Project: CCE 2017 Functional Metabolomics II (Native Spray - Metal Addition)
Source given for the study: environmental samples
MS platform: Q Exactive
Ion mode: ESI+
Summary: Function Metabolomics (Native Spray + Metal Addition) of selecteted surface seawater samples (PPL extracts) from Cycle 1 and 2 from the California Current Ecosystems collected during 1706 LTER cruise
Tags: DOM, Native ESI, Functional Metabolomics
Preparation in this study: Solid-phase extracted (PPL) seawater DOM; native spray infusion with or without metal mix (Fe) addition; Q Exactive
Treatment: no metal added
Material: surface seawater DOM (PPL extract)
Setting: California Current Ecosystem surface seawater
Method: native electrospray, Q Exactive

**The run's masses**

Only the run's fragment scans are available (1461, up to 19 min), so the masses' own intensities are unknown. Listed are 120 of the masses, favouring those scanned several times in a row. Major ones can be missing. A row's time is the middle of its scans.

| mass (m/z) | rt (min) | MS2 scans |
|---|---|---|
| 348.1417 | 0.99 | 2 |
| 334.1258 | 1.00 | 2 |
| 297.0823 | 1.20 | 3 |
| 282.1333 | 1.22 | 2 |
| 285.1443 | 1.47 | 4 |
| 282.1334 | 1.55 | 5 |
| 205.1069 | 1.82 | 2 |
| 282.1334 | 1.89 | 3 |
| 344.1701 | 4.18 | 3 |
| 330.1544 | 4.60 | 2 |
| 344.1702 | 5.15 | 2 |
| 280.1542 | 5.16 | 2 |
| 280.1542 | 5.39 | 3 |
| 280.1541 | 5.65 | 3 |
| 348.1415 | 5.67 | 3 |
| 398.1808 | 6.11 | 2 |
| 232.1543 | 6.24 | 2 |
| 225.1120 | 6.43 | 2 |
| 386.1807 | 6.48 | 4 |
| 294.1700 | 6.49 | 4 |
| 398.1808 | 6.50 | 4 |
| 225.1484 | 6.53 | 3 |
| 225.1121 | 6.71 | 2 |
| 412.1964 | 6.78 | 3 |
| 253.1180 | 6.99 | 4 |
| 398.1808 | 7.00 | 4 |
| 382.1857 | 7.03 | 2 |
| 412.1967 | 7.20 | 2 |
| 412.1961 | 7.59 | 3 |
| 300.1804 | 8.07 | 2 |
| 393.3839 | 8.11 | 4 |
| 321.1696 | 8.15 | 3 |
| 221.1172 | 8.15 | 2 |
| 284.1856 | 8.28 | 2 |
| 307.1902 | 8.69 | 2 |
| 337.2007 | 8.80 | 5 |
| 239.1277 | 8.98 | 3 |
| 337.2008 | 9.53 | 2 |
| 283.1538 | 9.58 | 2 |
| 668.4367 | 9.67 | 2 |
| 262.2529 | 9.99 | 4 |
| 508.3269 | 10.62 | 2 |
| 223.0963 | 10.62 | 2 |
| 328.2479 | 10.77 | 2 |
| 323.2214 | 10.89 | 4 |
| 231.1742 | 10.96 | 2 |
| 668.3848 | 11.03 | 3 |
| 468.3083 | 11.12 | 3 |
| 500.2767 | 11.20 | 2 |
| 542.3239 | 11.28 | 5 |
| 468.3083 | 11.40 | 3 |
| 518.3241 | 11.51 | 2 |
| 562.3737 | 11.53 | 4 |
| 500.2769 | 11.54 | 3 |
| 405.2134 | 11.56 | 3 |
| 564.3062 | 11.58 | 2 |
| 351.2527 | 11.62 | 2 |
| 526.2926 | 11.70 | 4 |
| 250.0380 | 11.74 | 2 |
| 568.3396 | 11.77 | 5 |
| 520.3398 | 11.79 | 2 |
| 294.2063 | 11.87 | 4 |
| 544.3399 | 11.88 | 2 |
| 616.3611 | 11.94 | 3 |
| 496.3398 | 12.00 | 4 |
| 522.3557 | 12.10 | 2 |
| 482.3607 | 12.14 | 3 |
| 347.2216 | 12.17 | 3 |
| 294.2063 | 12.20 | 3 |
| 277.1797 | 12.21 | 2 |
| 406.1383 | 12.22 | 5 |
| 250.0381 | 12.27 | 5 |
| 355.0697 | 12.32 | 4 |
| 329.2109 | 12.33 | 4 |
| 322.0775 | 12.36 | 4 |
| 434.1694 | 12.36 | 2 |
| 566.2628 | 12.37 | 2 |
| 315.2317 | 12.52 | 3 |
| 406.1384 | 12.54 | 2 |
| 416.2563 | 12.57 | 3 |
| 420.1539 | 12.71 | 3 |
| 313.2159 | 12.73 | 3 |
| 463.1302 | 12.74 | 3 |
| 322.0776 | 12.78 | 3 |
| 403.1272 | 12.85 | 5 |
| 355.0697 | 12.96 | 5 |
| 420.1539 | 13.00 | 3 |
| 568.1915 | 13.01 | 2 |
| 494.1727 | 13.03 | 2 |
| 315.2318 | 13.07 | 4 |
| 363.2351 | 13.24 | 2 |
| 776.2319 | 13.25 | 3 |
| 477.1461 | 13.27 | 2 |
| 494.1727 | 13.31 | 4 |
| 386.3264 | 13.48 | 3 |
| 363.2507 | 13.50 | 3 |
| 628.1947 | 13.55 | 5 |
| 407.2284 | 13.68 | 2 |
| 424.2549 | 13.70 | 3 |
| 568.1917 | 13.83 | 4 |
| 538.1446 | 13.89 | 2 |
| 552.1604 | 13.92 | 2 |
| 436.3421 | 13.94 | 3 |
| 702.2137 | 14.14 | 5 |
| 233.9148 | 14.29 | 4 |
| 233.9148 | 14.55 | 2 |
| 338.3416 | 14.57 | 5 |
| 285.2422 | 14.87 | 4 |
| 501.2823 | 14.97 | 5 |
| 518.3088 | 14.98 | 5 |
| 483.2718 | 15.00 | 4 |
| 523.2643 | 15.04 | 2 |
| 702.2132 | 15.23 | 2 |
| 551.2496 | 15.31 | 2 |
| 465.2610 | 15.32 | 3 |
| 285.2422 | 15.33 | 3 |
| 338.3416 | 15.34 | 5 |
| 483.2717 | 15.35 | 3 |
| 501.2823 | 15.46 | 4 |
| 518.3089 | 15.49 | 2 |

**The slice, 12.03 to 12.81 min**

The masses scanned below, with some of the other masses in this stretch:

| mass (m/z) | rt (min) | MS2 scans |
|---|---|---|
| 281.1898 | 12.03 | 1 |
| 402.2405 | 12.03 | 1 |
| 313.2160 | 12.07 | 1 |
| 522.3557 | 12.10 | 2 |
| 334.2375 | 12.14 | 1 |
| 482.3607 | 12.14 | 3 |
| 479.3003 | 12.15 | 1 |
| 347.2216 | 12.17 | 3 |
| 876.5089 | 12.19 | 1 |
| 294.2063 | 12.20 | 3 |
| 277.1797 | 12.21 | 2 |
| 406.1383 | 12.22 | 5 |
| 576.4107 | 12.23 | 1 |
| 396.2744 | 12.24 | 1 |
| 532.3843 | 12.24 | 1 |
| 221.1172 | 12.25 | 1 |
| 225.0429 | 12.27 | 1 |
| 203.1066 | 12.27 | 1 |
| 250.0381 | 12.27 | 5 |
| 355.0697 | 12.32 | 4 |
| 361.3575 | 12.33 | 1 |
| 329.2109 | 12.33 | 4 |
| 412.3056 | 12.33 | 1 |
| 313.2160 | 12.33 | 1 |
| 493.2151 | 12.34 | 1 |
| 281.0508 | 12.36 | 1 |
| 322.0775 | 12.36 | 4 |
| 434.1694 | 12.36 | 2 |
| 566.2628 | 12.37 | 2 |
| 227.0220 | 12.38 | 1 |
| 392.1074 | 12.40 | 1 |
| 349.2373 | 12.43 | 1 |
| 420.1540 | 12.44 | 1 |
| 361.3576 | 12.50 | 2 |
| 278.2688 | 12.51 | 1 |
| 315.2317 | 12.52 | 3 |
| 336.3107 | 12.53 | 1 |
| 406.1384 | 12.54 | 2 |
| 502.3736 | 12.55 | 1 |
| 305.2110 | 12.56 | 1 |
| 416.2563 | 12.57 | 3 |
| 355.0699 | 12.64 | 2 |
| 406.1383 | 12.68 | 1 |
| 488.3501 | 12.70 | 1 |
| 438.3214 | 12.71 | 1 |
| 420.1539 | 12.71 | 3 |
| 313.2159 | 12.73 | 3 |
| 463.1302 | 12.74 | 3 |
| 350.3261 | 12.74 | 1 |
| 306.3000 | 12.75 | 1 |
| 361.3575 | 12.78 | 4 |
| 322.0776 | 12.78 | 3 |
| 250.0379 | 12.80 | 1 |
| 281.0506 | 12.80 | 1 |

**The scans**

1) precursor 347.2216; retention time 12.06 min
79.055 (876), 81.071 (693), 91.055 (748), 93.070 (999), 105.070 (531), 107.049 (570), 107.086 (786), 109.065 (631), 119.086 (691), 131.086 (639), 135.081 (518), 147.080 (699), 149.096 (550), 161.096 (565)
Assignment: Assigned product ions: 147.080 C10H11O+, 107.086 C8H11+, 93.070 C7H9+, 91.055 C7H7+, 81.071 C6H9+, 79.055 C6H7+. C21H31O4+; most likely C21H30O4 as [M+H]+. No structure assigned.

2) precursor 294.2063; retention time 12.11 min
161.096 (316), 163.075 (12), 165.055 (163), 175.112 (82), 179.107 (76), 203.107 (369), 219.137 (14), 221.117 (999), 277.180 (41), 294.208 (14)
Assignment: Fragments: 221.117 C13H17O3+, 175.112 C12H15O+, 165.055 C9H9O3+, 161.096 C11H13O+. Composition C17H28NO3+; not identified further.

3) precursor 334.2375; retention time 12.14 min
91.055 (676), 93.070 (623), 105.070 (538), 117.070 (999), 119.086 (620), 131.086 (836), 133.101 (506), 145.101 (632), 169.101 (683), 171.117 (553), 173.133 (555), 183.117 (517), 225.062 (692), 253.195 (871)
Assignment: Fragments: 169.101 C13H13+, 131.086 C10H11+, 119.086 C9H11+, 117.070 C9H9+, 93.070 C7H9+, 91.055 C7H7+. C20H32NO3+; most likely C20H28O3 as [M+NH4]+. No structure assigned.

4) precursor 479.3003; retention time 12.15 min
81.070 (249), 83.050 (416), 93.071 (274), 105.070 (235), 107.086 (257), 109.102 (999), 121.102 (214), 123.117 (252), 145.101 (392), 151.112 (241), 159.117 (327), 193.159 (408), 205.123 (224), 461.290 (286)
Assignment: Fragment formulas: 193.159 C13H21O+, 159.117 C12H15+, 109.102 C8H13+, 83.050 C5H7O+. Composition C27H43O7+; not identified further.

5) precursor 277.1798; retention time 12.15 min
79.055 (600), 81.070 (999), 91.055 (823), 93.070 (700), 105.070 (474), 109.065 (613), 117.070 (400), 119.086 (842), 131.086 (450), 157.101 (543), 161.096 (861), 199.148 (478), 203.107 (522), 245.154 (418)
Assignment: Assigned ions: 161.096 C11H13O+, 119.086 C9H11+, 91.055 C7H7+, 81.070 C6H9+. Composition C17H25O3+; not identified further.

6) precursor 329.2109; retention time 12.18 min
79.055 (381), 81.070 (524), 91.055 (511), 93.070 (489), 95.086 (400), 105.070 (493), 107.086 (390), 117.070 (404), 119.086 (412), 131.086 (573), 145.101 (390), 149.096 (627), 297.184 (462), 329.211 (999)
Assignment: Assigned ions: 149.096 C10H13O+, 131.086 C10H11+, 91.055 C7H7+, 81.070 C6H9+. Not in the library, but it fragments like 4-Androsten-11beta-ol-3,17-dione (CC12CC(O)C3C(CCC4=CC(=O)CCC43C)C1CCC2=O) offset by +26.0157 = +C2H2. 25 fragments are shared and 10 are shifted. That gives C21H28O3 ([M+H]+). The link is tentative.

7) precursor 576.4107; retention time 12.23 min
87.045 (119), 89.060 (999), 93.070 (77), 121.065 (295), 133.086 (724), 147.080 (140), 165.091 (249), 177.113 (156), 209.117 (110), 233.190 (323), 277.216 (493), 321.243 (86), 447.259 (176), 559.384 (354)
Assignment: Peaks explained: 277.216 C18H29O2+, 89.060 C4H9O2+. Composition C30H58NO9+; not identified further.

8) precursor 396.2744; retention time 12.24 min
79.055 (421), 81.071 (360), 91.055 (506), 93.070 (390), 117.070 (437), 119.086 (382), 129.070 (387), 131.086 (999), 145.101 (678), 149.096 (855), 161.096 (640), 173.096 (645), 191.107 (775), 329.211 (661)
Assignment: Peaks explained: 191.107 C12H15O2+, 149.096 C10H13O+, 131.086 C10H11+. C22H38NO5+; most likely C22H34O5 as [M+NH4]+. No structure assigned.

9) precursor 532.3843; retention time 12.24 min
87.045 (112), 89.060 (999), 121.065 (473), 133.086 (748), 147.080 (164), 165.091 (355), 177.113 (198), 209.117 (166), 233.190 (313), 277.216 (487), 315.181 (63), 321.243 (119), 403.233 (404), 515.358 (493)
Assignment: Likely CC(C)(C)CC(C)(C)c1ccc(OCCOCCOCCOCCOCCOCCOCCO)cc1 (C28H50O8, [M+NH4]+).
Chance of each structure for C28H50O8 [M+NH4]+: CC(C)(C)CC(C)(C)c1ccc(OCCOCCOCCOCCOCCOCCOCCO)cc1 0.78 | other 0.22

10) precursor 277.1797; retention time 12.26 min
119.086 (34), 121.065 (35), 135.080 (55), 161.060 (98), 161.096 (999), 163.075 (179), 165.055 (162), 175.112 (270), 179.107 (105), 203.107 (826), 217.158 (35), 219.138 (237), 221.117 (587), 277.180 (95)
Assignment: Fragments: 221.117 C13H17O3+, 203.107 C13H15O2+, 161.096 C11H13O+. Composition C17H25O3+; not identified further.

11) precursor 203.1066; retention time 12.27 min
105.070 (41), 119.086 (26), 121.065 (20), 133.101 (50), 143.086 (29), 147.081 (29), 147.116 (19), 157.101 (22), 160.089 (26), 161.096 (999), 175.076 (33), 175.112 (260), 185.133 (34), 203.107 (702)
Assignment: Fragment formulas: 175.112 C12H15O+, 161.096 C11H13O+. Composition C13H15O2+; not identified further.

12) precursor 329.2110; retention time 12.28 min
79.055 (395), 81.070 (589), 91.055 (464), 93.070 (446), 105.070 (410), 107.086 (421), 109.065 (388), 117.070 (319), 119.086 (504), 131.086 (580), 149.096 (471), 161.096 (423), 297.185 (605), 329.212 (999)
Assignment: Fragments: 297.185 C20H25O2+, 131.086 C10H11+, 119.086 C9H11+, 81.070 C6H9+. Composition C21H29O3+; not identified further.

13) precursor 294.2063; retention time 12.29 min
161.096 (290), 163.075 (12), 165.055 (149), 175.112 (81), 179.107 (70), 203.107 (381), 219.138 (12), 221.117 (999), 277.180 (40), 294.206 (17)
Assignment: Fragments: 221.117 C13H17O3+, 161.096 C11H13O+. Composition C17H28NO3+; not identified further.

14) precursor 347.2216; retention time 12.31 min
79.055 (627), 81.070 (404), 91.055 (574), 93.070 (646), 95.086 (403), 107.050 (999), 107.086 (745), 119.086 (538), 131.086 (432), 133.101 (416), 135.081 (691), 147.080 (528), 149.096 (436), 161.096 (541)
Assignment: Peaks explained: 135.081 C9H11O+, 107.086 C8H11+, 107.050 C7H7O+, 93.070 C7H9+. C21H31O4+; most likely C21H30O4 as [M+H]+. No structure assigned.

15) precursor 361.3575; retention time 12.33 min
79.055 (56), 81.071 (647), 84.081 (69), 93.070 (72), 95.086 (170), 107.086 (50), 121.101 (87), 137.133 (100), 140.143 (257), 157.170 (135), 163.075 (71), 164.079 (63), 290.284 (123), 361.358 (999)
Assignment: Fragment formulas: 157.170 C9H21N2+, 140.143 C9H18N+, 95.086 C7H11+, 81.071 C6H9+. C24H45N2+; most likely C24H44N2 as [M+H]+. No structure assigned.
Chance of each structure for C24H44N2 [M+H]+: CC(C)=CCCC(C)=CCCC(C)=CCN(CC=C(C)C)CCCCN (in silico) 0.21 | other 0.79

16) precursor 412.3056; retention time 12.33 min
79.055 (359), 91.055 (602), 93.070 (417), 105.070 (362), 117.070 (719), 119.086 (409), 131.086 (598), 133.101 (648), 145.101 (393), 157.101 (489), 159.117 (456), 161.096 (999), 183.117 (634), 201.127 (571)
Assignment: Assigned product ions: 183.117 C14H15+, 161.096 C11H13O+, 117.070 C9H9+, 91.055 C7H7+. Composition C23H42NO5+; not identified further.

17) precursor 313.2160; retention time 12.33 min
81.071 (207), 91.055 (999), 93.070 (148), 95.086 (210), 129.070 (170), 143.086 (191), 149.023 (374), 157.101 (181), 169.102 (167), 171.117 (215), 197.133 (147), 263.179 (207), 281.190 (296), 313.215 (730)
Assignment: Fragment formulas: 171.117 C13H15+, 95.086 C7H11+, 91.055 C7H7+. Composition C21H29O2+; not identified further.

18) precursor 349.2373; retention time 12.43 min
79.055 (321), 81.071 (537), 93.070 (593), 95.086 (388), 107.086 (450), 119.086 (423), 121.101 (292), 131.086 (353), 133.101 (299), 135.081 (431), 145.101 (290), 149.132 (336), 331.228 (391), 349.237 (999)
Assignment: Assigned ions: 107.086 C8H11+, 93.070 C7H9+, 81.071 C6H9+. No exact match. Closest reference: terpestacin, CC1=CCC2(C)C(=O)C(=O)C(=C(C)CO)C2CCC(C)C(O)CCC(C)=CCC1 ([M+H]+ 403.2843), shifted by -54.0470 (-C4H6). 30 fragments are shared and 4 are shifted. Likely C21H32O4, observed as [M+H]+. The link is tentative.

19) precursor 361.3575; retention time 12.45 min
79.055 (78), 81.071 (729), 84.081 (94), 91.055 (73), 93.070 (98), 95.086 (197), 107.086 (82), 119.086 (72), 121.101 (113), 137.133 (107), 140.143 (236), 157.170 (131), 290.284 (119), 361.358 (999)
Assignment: Assigned ions: 157.170 C9H21N2+, 140.143 C9H18N+, 95.086 C7H11+, 81.071 C6H9+. C24H45N2+; most likely C24H44N2 as [M+H]+. No structure assigned.
Chance of each structure for C24H44N2 [M+H]+: CC(C)=CCCC(C)=CCCC(C)=CCN(CC=C(C)C)CCCCN (in silico) 0.21 | other 0.79

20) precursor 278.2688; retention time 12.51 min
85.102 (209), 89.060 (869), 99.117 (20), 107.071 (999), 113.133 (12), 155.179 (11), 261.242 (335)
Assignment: Fragment formulas: 261.242 C15H33O3+, 107.071 C4H11O3+. C15H36NO3+; most likely C15H32O3 as [M+NH4]+. No structure assigned.
Chance of each structure for C15H32O3 [M+NH4]+: 2-(2-undecoxyethoxy)ethanol, CCCCCCCCCCCOCCOCCO 0.40 | 2-[2-(9-methyldecoxy)ethoxy]ethanol, CC(C)CCCCCCCCOCCOCCO 0.05 | other 0.55

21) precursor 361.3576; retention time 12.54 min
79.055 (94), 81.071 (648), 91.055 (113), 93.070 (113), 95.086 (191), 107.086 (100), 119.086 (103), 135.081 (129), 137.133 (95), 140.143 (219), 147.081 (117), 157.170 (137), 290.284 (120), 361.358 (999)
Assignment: Peaks explained: 157.170 C9H21N2+, 140.143 C9H18N+, 95.086 C7H11+, 81.071 C6H9+. C24H45N2+; most likely C24H44N2 as [M+H]+. No structure assigned.
Chance of each structure for C24H44N2 [M+H]+: CC(C)=CCCC(C)=CCCC(C)=CCN(CC=C(C)C)CCCCN (in silico) 0.21 | other 0.79

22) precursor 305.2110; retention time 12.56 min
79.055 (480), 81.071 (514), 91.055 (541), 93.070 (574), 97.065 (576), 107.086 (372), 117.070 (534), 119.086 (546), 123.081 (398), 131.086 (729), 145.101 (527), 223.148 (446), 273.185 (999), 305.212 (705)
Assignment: Peaks explained: 131.086 C10H11+, 119.086 C9H11+, 97.065 C6H9O+, 93.070 C7H9+. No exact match. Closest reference: FA 18:3;O2 ([M+H-H2O]+ 293.2111), shifted by +12.0000 (+C). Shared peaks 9, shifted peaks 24. That gives C19H29O3+. The formula is firmer than the structure.

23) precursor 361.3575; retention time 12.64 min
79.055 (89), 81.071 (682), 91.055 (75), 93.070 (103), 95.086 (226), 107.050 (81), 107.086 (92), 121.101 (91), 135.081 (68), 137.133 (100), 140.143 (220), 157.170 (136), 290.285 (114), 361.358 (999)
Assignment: Fragments: 95.086 C7H11+, 81.071 C6H9+. C24H45N2+; most likely C24H44N2 as [M+H]+. No structure assigned.
Chance of each structure for C24H44N2 [M+H]+: CC(C)=CCCC(C)=CCCC(C)=CCN(CC=C(C)C)CCCCN (in silico) 0.21 | other 0.79

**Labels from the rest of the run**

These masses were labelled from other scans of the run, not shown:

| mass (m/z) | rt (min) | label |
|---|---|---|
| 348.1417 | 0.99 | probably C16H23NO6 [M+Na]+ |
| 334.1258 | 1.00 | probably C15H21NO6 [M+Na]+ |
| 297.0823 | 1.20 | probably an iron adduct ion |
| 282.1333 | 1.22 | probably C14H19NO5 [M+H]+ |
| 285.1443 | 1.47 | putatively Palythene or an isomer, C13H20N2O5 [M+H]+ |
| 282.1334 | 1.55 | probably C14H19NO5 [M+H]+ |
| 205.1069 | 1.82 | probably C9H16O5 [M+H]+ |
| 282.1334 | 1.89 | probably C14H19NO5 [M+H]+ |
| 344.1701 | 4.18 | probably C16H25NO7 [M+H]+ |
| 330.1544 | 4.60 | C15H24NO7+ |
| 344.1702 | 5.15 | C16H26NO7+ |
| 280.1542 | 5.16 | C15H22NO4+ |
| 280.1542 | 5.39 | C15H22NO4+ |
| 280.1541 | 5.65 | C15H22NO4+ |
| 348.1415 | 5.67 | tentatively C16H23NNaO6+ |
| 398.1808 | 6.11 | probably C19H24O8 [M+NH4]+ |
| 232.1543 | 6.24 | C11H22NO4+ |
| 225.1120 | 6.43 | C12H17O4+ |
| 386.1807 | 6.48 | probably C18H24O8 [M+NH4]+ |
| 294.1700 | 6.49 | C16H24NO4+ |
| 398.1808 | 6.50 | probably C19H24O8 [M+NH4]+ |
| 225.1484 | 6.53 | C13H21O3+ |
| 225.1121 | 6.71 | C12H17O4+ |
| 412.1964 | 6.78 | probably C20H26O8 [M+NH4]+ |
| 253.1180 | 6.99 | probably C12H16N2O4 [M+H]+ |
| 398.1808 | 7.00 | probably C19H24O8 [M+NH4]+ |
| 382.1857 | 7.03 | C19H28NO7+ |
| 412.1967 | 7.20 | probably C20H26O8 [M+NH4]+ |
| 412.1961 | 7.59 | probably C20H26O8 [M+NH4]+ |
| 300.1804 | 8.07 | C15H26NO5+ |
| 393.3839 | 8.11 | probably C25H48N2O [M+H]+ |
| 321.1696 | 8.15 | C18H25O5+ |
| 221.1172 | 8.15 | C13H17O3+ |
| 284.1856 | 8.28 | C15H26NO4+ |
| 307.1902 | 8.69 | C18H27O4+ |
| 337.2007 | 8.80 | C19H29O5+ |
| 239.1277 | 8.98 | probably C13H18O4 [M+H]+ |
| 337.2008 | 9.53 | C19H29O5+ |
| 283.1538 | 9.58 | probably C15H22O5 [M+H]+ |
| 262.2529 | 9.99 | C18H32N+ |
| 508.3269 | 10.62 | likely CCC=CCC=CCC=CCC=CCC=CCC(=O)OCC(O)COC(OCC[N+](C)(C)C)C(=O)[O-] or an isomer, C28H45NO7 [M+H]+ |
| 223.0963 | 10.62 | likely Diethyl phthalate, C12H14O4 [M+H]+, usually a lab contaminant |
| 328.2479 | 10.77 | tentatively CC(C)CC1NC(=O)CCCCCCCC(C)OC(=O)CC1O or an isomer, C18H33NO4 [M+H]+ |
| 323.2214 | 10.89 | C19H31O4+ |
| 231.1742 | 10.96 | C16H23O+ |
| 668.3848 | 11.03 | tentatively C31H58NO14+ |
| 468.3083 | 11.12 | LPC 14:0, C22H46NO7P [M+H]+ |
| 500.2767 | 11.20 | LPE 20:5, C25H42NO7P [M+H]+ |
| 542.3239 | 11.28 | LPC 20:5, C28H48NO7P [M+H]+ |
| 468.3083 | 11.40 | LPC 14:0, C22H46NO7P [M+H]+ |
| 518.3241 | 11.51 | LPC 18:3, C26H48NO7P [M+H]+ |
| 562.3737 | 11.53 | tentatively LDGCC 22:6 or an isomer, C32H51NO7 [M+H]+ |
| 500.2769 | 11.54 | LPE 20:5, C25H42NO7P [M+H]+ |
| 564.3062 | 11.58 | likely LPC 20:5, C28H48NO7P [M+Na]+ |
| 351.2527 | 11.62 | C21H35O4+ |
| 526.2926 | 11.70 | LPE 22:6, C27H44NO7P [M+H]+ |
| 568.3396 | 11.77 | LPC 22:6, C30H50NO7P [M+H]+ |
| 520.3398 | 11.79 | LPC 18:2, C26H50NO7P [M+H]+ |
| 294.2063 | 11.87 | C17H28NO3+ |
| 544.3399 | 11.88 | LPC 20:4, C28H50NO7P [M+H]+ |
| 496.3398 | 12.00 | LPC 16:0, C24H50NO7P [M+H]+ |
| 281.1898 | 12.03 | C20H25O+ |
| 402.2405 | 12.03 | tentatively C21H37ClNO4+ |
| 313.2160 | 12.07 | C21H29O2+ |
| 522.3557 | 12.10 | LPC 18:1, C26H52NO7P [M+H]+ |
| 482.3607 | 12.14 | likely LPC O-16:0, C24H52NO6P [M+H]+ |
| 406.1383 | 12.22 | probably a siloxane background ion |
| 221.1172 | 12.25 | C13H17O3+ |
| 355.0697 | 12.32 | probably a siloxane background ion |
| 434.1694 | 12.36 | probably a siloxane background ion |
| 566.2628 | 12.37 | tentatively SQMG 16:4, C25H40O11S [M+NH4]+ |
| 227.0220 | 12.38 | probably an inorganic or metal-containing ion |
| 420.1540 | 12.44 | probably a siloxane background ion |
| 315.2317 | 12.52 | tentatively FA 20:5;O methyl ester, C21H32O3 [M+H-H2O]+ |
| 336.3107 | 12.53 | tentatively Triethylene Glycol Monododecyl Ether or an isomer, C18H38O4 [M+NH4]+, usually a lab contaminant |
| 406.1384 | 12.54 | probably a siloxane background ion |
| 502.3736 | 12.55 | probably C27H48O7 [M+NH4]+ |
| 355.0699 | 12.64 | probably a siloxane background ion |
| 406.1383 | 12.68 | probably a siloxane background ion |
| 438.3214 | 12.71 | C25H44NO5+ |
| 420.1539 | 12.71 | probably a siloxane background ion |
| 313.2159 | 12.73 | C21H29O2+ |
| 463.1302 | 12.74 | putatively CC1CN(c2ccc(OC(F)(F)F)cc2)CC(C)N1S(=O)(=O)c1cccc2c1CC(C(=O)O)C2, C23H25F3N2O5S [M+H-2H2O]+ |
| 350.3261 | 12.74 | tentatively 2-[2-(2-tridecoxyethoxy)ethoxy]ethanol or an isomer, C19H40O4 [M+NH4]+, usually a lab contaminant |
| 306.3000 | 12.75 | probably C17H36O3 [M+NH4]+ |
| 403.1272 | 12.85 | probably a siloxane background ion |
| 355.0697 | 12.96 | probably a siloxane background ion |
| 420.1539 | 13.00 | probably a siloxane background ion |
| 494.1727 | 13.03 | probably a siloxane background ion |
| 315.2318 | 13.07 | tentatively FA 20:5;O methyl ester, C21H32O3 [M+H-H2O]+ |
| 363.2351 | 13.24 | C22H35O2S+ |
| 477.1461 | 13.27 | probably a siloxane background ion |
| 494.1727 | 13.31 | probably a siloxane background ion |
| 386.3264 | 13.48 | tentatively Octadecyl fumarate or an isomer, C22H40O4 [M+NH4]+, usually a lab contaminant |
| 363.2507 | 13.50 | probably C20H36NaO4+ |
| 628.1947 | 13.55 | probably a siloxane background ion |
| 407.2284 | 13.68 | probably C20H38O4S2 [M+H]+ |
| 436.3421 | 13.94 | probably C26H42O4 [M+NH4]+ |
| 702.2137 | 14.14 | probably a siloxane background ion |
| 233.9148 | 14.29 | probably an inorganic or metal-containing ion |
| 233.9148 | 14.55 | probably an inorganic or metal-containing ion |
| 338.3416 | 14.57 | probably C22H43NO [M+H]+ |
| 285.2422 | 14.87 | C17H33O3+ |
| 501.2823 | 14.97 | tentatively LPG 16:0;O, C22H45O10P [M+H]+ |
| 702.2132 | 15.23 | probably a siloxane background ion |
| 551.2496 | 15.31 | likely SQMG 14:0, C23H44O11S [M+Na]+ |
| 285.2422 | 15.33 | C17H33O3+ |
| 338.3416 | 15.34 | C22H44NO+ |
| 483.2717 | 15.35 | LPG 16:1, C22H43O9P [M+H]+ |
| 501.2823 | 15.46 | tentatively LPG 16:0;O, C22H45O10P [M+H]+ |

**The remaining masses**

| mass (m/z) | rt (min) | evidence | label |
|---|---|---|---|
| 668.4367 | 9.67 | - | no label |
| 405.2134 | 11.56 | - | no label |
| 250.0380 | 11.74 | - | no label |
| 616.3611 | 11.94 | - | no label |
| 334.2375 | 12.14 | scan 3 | probably C20H28O3 [M+NH4]+ |
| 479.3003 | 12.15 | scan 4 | C27H43O7+ |
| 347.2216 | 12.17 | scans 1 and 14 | probably C21H30O4 [M+H]+ |
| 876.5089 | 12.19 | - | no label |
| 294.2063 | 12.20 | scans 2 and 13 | C17H28NO3+ |
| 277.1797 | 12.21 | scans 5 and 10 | C17H25O3+ |
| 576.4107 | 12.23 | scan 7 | C30H58NO9+ |
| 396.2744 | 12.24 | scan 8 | probably C22H34O5 [M+NH4]+ |
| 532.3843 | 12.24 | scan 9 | likely CC(C)(C)CC(C)(C)c1ccc(OCCOCCOCCOCCOCCOCCOCCO)cc1, C28H50O8 [M+NH4]+, usually a lab contaminant |
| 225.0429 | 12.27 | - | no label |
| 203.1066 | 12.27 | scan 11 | C13H15O2+ |
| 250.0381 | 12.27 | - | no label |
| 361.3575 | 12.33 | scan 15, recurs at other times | probably C24H44N2 [M+H]+ (perhaps background, or a peak's tail) |
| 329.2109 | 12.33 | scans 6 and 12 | probably C21H28O3 [M+H]+ |
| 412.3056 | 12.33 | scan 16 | C23H42NO5+ |
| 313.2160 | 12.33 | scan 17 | C21H29O2+ |
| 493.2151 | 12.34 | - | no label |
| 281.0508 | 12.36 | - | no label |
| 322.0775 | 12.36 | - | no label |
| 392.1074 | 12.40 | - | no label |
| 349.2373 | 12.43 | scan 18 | probably C21H32O4 [M+H]+ |
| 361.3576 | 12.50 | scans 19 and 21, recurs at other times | probably C24H44N2 [M+H]+ (perhaps background, or a peak's tail) |
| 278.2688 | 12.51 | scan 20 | probably C15H32O3 [M+NH4]+ |
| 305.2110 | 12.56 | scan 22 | C19H29O3+ |
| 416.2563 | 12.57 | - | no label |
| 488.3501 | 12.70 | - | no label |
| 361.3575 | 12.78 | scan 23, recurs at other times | probably C24H44N2 [M+H]+ (perhaps background, or a peak's tail) |
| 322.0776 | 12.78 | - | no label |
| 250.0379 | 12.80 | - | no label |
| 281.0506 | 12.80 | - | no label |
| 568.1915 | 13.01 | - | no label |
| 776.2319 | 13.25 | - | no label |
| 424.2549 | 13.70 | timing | probably [M+NH4]+ of the molecule that gives 407.2284 (C20H38O4S2) |
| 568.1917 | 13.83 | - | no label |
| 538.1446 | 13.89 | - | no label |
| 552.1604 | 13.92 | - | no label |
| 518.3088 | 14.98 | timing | probably [M+NH4]+ of the molecule that gives 501.2823 (tentatively LPG 16:0;O) |
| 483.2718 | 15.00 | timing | probably [M+H-H2O]+ of the molecule that gives 501.2823 (tentatively LPG 16:0;O) |
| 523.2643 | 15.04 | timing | probably [M+Na]+ of the molecule that gives 501.2823 (tentatively LPG 16:0;O) |
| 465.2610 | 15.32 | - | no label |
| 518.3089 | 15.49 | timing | probably [M+NH4]+ of the molecule that gives 501.2823 (tentatively LPG 16:0;O) |

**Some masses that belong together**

- At 13.68 min, 2 masses probably come from one molecule, C20H38O4S2: 407.2284 [M+H]+ and 424.2549 [M+NH4]+.
- At 14.97 min, 4 masses probably come from one molecule, tentatively LPG 16:0;O (C22H45O10P): 501.2823 [M+H]+, 523.2643 [M+Na]+, 518.3088 [M+NH4]+ and 483.2718 [M+H-H2O]+.
- At 15.46 min, 2 masses probably come from one molecule, tentatively LPG 16:0;O (C22H45O10P): 501.2823 [M+H]+ and 518.3089 [M+NH4]+.